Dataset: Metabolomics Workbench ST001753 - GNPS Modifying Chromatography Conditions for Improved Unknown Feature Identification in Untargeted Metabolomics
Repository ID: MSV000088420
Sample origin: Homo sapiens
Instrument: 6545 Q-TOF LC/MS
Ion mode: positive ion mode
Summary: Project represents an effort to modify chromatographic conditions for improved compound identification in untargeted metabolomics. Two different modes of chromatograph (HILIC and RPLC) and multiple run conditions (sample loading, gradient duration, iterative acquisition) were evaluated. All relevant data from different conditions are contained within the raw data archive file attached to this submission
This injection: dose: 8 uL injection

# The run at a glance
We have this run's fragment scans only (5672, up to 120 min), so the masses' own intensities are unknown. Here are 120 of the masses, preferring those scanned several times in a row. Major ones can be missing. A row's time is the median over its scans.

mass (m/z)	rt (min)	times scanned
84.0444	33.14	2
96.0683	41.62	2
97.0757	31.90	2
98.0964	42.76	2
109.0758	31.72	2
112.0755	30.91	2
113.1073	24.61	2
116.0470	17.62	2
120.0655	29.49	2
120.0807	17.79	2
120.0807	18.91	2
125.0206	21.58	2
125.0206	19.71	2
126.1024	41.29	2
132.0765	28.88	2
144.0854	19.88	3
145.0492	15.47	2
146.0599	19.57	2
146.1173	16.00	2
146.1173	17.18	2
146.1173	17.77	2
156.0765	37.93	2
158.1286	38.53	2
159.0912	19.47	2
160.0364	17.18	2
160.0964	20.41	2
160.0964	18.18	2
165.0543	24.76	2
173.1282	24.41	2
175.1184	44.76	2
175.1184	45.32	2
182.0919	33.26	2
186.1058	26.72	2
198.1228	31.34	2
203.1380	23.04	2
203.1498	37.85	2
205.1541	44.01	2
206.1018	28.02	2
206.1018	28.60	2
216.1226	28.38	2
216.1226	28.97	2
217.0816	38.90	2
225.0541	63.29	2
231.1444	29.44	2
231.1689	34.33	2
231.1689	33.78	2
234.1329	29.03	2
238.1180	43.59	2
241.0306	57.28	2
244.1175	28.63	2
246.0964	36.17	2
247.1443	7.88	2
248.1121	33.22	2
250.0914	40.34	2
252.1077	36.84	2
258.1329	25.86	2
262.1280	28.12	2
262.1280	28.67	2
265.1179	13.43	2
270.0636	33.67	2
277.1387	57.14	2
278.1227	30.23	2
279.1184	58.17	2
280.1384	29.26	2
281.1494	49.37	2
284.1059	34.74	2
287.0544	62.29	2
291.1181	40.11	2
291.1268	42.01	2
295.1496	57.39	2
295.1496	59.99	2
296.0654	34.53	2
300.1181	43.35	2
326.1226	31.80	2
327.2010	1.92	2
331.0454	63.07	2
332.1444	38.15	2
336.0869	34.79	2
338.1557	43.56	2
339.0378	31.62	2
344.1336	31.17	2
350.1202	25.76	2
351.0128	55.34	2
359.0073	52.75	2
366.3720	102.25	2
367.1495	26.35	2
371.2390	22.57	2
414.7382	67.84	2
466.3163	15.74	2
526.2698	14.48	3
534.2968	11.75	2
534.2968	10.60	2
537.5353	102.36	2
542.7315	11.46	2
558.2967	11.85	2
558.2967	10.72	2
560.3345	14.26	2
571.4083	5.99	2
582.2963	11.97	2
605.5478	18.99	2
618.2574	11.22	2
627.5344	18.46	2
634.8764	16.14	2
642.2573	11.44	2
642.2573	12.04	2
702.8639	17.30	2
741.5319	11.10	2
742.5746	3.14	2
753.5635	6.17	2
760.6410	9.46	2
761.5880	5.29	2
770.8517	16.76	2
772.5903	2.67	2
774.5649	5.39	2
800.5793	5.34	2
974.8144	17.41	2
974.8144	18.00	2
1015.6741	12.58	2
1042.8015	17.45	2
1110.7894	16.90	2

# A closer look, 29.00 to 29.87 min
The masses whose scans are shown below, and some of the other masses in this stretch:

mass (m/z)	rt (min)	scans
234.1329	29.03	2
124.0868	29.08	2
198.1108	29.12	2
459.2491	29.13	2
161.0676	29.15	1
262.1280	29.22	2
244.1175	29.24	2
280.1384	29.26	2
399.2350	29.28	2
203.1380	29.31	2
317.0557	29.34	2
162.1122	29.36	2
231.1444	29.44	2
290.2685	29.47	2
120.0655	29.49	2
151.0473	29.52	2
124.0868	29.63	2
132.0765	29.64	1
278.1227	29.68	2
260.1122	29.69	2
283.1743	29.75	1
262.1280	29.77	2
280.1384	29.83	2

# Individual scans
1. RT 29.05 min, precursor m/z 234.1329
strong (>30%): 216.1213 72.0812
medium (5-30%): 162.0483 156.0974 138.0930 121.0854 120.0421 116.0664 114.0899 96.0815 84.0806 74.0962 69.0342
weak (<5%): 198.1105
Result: Ion formula probably C10H20NO5+. Confidence 0.79.
Peaks: 69.0342 C4H5O+; 72.0812 C4H10N+; 74.0962 C4H12N+; 84.0806 C5H10N+; 96.0815 C6H10N+; 121.0854 C5H13O3+

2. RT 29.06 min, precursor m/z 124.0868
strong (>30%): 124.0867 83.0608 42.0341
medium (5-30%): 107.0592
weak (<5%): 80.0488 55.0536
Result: Ion formula C6H10N3+; adduct and structure open. Confidence 1.00.
Peaks: 42.0341 C2H4N+; 55.0536 C4H7+; 83.0608 C4H7N2+; 124.0867 C6H10N3+ precursor

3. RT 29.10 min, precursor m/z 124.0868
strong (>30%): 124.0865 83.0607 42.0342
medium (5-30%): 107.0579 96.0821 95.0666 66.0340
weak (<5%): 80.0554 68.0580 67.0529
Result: Ion formula C6H10N3+; adduct and structure open. Confidence 1.00.
Peaks: 42.0342 C2H4N+; 66.0340 C4H4N+; 83.0607 C4H7N2+; 124.0865 C6H10N3+ precursor

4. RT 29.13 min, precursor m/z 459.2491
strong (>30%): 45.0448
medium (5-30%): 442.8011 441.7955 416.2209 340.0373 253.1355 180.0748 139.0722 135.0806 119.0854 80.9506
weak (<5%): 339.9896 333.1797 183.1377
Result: By mass alone: 135.0806 C9H11O+, 119.0854 C9H11+. Formula: undetermined. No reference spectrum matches.

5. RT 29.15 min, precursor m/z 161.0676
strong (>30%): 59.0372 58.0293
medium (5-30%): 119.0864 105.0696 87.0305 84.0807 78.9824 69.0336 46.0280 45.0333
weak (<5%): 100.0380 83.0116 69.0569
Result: By mass alone: 84.0807 C5H10N+, 69.0336 C4H5O+, 58.0293 C2H4NO+, 45.0333 C2H5O+. Possible markers: 84.0807 (lysine or pipecolate immonium). Formula candidates: C4H9N4O3+ 0.09. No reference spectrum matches.

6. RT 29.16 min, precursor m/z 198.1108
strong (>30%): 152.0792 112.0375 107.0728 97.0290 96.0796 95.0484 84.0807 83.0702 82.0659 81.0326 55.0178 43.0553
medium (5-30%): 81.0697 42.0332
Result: Ion formula probably C10H16NO3+. The call may need more than this one scan. Confidence 0.58.
Peaks: 42.0332 C2H4N+; 55.0178 C3H3O+; 81.0326 C5H5O+; 81.0697 C6H9+; 82.0659 C5H8N+; 84.0807 C5H10N+; 95.0484 C6H7O+; 97.0290 C5H5O2+; 107.0728 C7H9N+•

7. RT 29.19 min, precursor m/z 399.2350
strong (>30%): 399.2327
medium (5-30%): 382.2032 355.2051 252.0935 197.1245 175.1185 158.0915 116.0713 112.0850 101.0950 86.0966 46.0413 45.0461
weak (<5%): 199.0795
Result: C17H31N6O5+; most likely C17H30N6O5 as [M+H]+. No structure assigned. Confidence 0.95.
Peaks: 86.0966 C5H12N+; 116.0713 C5H10NO2+; 158.0915 C6H12N3O2+; 175.1185 C6H15N4O2+; 197.1245 C5H17N4O4+; 399.2327 C17H31N6O5+ precursor
Chance of each structure for C17H30N6O5 [M+H]+: 0.44 CC(C)CC(NC(=O)C1CCC(=O)N1)C(=O)NC(CCCN=C(N)N)C(=O)O; 0.09 Pyroglutamylisoleucylarginine, CCC(C)C(NC(=O)C1CCC(=O)N1)C(=O)NC(CCCN=C(N)N)C(=O)O; 0.47 other

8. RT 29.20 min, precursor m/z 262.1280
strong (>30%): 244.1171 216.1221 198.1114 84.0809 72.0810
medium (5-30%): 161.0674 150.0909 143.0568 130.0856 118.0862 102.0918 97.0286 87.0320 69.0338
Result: Ion formula C11H20NO6+; adduct and structure open. Confidence 1.00. Likely class: Carboxylic acids and derivatives.
Peaks: 69.0338 C4H5O+; 72.0810 C4H10N+; 84.0809 C5H10N+; 97.0286 C5H5O2+; 102.0918 C5H12NO+; 118.0862 C5H12NO2+; 130.0856 C6H12NO2+; 150.0909 C9H12NO+; 198.1114 C10H16NO3+; 216.1221 C10H18NO4+; 244.1171 C11H18NO5+

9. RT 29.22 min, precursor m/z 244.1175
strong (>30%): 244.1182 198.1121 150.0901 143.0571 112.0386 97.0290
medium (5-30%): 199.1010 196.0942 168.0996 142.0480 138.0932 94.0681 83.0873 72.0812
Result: Ion formula C11H18NO5+; adduct and structure open. Confidence 0.96.
Peaks: 72.0812 C4H10N+; 97.0290 C5H5O2+; 112.0386 C5H6NO2+; 198.1121 C10H16NO3+; 244.1182 C11H18NO5+ precursor

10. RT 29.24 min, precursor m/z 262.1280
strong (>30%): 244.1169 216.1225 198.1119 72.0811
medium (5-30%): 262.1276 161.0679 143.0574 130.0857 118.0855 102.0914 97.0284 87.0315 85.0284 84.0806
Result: Ion formula C11H20NO6+; adduct and structure open. Confidence 1.00. Likely class: Carboxylic acids and derivatives.
Peaks: 72.0811 C4H10N+; 84.0806 C5H10N+; 85.0284 C4H5O2+; 97.0284 C5H5O2+; 102.0914 C5H12NO+; 118.0855 C5H12NO2+; 130.0857 C6H12NO2+; 198.1119 C10H16NO3+; 216.1225 C10H18NO4+; 244.1169 C11H18NO5+; 262.1276 C11H20NO6+ precursor

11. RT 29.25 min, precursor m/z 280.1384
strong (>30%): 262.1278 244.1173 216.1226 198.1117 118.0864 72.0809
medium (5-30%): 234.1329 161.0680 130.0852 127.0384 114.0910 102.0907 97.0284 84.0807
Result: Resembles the [M+H]+ spectrum of a known compound (CC(C)(C)C(N)C(=O)OCC(=O)C(O)C(O)C(O)CO, m/z 294.1547); the precursor differs by -CH2. 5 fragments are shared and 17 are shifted. Likely C11H21NO7, observed as [M+H]+. Suggests one CH2 fewer (demethylated form or lower homolog). The scaffold is a hypothesis.
Peaks: 72.0809 C4H10N+; 84.0807 C5H10N+; 97.0284 C5H5O2+; 102.0907 C5H12NO+; 114.0910 C6H12NO+; 118.0864 C5H12NO2+; 130.0852 C6H12NO2+; 198.1117 C10H16NO3+; 216.1226 C10H18NO4+; 234.1329 C10H20NO5+; 244.1173 C11H18NO5+; 262.1278 C11H20NO6+

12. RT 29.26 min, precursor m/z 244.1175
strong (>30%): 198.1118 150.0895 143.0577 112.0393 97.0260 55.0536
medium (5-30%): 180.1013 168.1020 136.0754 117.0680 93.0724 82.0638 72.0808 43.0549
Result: Appears at about the same time as scan 11, and together they fit one molecule, C11H21NO7, as [M+H]+ there and [M+H-2H2O]+ here. So this ion is probably C11H18NO5+.
Peaks: 43.0549 C3H7+; 55.0536 C4H7+; 72.0808 C4H10N+; 112.0393 C5H6NO2+; 136.0754 C8H10NO+; 168.1020 C9H14NO2+; 180.1013 C10H14NO2+; 198.1118 C10H16NO3+

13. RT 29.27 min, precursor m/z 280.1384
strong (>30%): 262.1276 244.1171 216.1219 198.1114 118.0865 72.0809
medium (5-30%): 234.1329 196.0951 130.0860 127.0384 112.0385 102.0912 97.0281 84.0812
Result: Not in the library, but it fragments like a known compound (CC(C)(C)C(N)C(=O)OCC(=O)C(O)C(O)C(O)CO) offset by -14.0157 = -CH2. (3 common, 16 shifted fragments) So [M+H]+ of C11H21NO7. Probably one CH2 fewer (demethylated form or lower homolog); the site is not known. The formula is firmer than the structure.
Peaks: 72.0809 C4H10N+; 84.0812 C5H10N+; 97.0281 C5H5O2+; 102.0912 C5H12NO+; 118.0865 C5H12NO2+; 130.0860 C6H12NO2+; 198.1114 C10H16NO3+; 216.1219 C10H18NO4+; 234.1329 C10H20NO5+; 244.1171 C11H18NO5+; 262.1276 C11H20NO6+

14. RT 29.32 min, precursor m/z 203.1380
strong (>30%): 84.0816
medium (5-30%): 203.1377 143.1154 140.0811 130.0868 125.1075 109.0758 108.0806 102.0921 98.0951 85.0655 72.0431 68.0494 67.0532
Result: C9H19N2O3+; most likely C9H18N2O3 as [M+H]+. No structure assigned. Confidence 0.94. Likely class: Carboxylic acids and derivatives.
Peaks: 67.0532 C5H7+; 68.0494 C4H6N+; 84.0816 C5H10N+; 85.0655 C5H9O+; 102.0921 C5H12NO+; 108.0806 C7H10N+; 109.0758 C6H9N2+; 125.1075 C7H13N2+; 130.0868 C6H12NO2+; 203.1377 C9H19N2O3+ precursor
Chance of each structure for C9H18N2O3 [M+H]+: 0.25 N2-acetyl,N6-methyllysine, CNCCCCC(NC(C)=O)C(=O)O; 0.04 N(alpha)-acetyl-lysine methyl ester, COC(=O)C(CCCCN)NC(C)=O; 0.04 N(6)-acetyl-N(6)-methyl-lysine, CC(=O)N(C)CCCCC(N)C(=O)O; 0.67 other

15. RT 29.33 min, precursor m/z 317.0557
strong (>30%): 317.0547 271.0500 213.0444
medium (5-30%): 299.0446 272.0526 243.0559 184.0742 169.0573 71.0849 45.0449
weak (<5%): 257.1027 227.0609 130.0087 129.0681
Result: Neutral losses: H2O to 299.0446, CH2O2 to 271.0500, C2H2O3 to 243.0559. By mass alone: 71.0849 C5H11+. Formula candidates: C13H14N2NaO4S+ 0.19. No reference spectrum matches.

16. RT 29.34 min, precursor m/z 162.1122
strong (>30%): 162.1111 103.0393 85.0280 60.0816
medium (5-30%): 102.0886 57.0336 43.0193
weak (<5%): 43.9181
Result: Ion formula C7H16NO3+; adduct and structure open. Confidence 1.00. Likely class: Organonitrogen compounds.
Peaks: 57.0336 C3H5O+; 60.0816 C3H10N+; 85.0280 C4H5O2+; 103.0393 C4H7O3+; 162.1111 C7H16NO3+ precursor

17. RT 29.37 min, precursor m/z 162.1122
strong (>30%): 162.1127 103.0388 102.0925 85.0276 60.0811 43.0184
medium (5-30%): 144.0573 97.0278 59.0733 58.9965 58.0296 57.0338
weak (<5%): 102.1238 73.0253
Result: Ion formula C7H16NO3+; adduct and structure open. Confidence 1.00. Likely class: Organonitrogen compounds.
Peaks: 43.0184 C2H3O+; 57.0338 C3H5O+; 58.0296 C2H4NO+; 60.0811 C3H10N+; 85.0276 C4H5O2+; 103.0388 C4H7O3+; 162.1127 C7H16NO3+ precursor

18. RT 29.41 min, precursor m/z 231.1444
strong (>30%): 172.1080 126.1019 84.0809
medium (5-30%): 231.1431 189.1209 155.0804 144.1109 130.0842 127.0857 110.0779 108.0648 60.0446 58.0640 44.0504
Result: C9H19N4O3+; most likely C9H18N4O3 as [M+H]+. No structure assigned. Confidence 0.93. Likely class: Carboxylic acids and derivatives.
Peaks: 44.0504 C2H6N+; 60.0446 C2H6NO+; 84.0809 C5H10N+; 108.0648 C3H10NO3+; 126.1019 C6H12N3+; 127.0857 C6H11N2O+; 155.0804 C7H11N2O2+; 172.1080 C7H14N3O2+; 231.1431 C9H19N4O3+ precursor
Chance of each structure for C9H18N4O3 [M+H]+: 0.52 2-acetamido-6-(diaminomethylideneamino)hexanoic acid, CC(=O)NC(CCCCN=C(N)N)C(=O)O; 0.48 other

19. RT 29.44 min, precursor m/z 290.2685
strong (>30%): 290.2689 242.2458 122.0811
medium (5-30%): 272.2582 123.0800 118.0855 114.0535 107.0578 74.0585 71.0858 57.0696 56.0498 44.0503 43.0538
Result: Ion formula C16H36NO3+; adduct and structure open. Confidence 0.99. Likely class: Organonitrogen compounds.
Peaks: 43.0538 C3H7+; 44.0503 C2H6N+; 56.0498 C3H6N+; 57.0696 C4H9+; 71.0858 C5H11+; 118.0855 C5H12NO2+; 122.0811 C4H12NO3+; 123.0800 C8H11O+; 272.2582 C16H34NO2+; 290.2689 C16H36NO3+ precursor

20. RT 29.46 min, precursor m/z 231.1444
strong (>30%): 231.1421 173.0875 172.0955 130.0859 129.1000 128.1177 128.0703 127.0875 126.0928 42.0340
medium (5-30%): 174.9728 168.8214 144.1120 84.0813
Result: By mass alone: 144.1120 C6H14N3O+, 128.1177 C6H14N3+, 84.0813 C5H10N+, 42.0340 C2H4N+. Possible markers: 84.0813 (lysine or pipecolate immonium). Formula: undetermined. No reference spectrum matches.

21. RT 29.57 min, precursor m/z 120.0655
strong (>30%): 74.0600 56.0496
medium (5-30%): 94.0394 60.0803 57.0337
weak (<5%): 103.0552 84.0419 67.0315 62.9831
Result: Tentatively threonine, CC(O)C(N)C(=O)O (C4H9NO3, [M+H]+). Confidence 0.61. Likely class: Carboxylic acids and derivatives.
Peaks: 56.0496 C3H6N+; 57.0337 C3H5O+; 74.0600 C3H8NO+
Chance of each structure for C4H9NO3 [M+H]+: 0.61 threonine, CC(O)C(N)C(=O)O; 0.04 N-(1,1-dihydroxypropan-2-yl)formamide, CC(NC=O)C(O)O; 0.03 N-(1,2-dihydroxypropyl)formamide, CC(O)C(O)NC=O; 0.32 other

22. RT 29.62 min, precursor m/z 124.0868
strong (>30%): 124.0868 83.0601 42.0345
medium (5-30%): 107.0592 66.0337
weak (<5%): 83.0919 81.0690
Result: Ion formula C6H10N3+; adduct and structure open. Confidence 1.00.
Peaks: 42.0345 C2H4N+; 66.0337 C4H4N+; 83.0601 C4H7N2+; 107.0592 C6H7N2+; 124.0868 C6H10N3+ precursor

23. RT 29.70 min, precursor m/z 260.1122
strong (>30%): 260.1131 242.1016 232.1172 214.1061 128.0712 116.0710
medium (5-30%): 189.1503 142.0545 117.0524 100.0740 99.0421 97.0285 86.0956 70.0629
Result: Ion formula C11H18NO6+; adduct and structure open. Confidence 1.00. Likely class: Carboxylic acids and derivatives.
Peaks: 86.0956 C5H12N+; 97.0285 C5H5O2+; 116.0710 C5H10NO2+; 128.0712 C6H10NO2+; 214.1061 C10H16NO4+; 232.1172 C10H18NO5+; 242.1016 C11H16NO5+; 260.1131 C11H18NO6+ precursor

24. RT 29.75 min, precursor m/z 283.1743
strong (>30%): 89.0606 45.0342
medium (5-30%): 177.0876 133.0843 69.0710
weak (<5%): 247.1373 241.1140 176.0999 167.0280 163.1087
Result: Ion formula probably C12H27O7+. This ion alone may not settle the call. Confidence 0.83.
Peaks: 45.0342 C2H5O+; 89.0606 C4H9O2+

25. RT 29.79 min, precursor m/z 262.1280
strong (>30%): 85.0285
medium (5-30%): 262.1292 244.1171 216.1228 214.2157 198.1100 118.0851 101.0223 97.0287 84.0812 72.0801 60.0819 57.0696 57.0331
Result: acylcarnitine; CAR 4:1;O2; C11H19NO6; [M+H]+. The places of the oxygens and of any double bond are not determined.
Peaks: 57.0331 C3H5O+; 57.0696 C4H9+; 72.0801 C4H10N+; 84.0812 C5H10N+; 85.0285 C4H5O2+; 97.0287 C5H5O2+; 101.0223 C4H5O3+; 216.1228 C10H18NO4+; 244.1171 C11H18NO5+; 262.1292 C11H20NO6+ precursor

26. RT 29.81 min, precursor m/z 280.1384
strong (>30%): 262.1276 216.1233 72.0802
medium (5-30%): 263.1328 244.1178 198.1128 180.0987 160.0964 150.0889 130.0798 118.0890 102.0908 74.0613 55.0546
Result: C11H22NO7+; most likely C11H21NO7 as [M+H]+. No structure assigned. Confidence 0.99. Likely class: Carboxylic acids and derivatives.
Peaks: 55.0546 C4H7+; 72.0802 C4H10N+; 102.0908 C5H12NO+; 160.0964 C7H14NO3+; 198.1128 C10H16NO3+; 216.1233 C10H18NO4+; 244.1178 C11H18NO5+; 262.1276 C11H20NO6+
Chance of each structure for C11H21NO7 [M+H]+: 0.29 CC(C)C(NC(C=O)C(O)C(O)C(O)CO)C(=O)O; 0.17 CC(C)C(NCC(=O)C(O)C(O)C(O)CO)C(=O)O; 0.08 N-(1-Deoxy-1-fructosyl)valine, CC(C)C(NCC1(O)OC(CO)C(O)C1O)C(=O)O; 0.04 CC(C)C(N)C(=O)OC(C=O)C(O)C(O)C(O)CO; 0.04 N-(1-deoxy-fructopyranos-1-yl)-valine betaine, CC(C)C(NCC1(O)OCC(O)C(O)C1O)C(=O)O; 0.38 other

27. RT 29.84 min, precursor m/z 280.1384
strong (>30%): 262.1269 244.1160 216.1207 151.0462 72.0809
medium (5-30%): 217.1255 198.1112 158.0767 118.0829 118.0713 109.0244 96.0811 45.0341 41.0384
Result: C11H22NO7+; most likely C11H21NO7 as [M+H]+. No structure assigned.

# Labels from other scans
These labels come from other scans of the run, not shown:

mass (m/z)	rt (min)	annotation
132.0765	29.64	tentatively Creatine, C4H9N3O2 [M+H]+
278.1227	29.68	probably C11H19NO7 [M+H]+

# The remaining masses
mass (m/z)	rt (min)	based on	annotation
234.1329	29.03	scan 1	tentatively C10H20NO5+
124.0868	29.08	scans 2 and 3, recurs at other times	C6H10N3+ (perhaps background, or a peak's tail)
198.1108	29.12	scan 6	tentatively C10H16NO3+
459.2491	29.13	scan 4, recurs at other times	unassigned (perhaps background, or a peak's tail)
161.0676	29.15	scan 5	unassigned
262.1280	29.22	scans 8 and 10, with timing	probably [M+H-H2O]+ of the molecule that gives 280.1384 (C11H21NO7)
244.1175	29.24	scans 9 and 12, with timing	probably [M+H-2H2O]+ of the molecule that gives 280.1384 (C11H21NO7)
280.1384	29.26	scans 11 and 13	probably C11H21NO7 [M+H]+
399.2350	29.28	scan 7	probably C17H30N6O5 [M+H]+
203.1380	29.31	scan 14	probably C9H18N2O3 [M+H]+
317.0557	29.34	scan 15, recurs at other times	unassigned (perhaps background, or a peak's tail)
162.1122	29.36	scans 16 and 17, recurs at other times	C7H16NO3+ (perhaps background, or a peak's tail)
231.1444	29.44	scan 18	probably C9H18N4O3 [M+H]+
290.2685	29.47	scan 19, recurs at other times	C16H36NO3+ (perhaps background, or a peak's tail)
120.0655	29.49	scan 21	tentatively threonine, C4H9NO3 [M+H]+
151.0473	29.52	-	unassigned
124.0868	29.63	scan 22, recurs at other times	C6H10N3+ (perhaps background, or a peak's tail)
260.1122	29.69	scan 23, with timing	probably [M+H-H2O]+ of the molecule that gives 278.1227 (C11H19NO7)
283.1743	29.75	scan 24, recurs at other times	tentatively C12H27O7+ (perhaps background, or a peak's tail)
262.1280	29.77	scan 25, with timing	CAR 4:1;O2, C11H19NO6 [M+H]+, though it may just be [M+H-H2O]+ of the molecule that gives 280.1384 (C11H21NO7)
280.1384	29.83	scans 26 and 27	probably C11H21NO7 [M+H]+

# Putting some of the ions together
- At 29.26 min, 3 masses probably come from one molecule, C11H21NO7: 280.1384 [M+H]+, 262.1280 [M+H-H2O]+ and 244.1175 [M+H-2H2O]+.
- At 29.68 min, 2 masses probably come from one molecule, C11H19NO7: 278.1227 [M+H]+ and 260.1122 [M+H-H2O]+.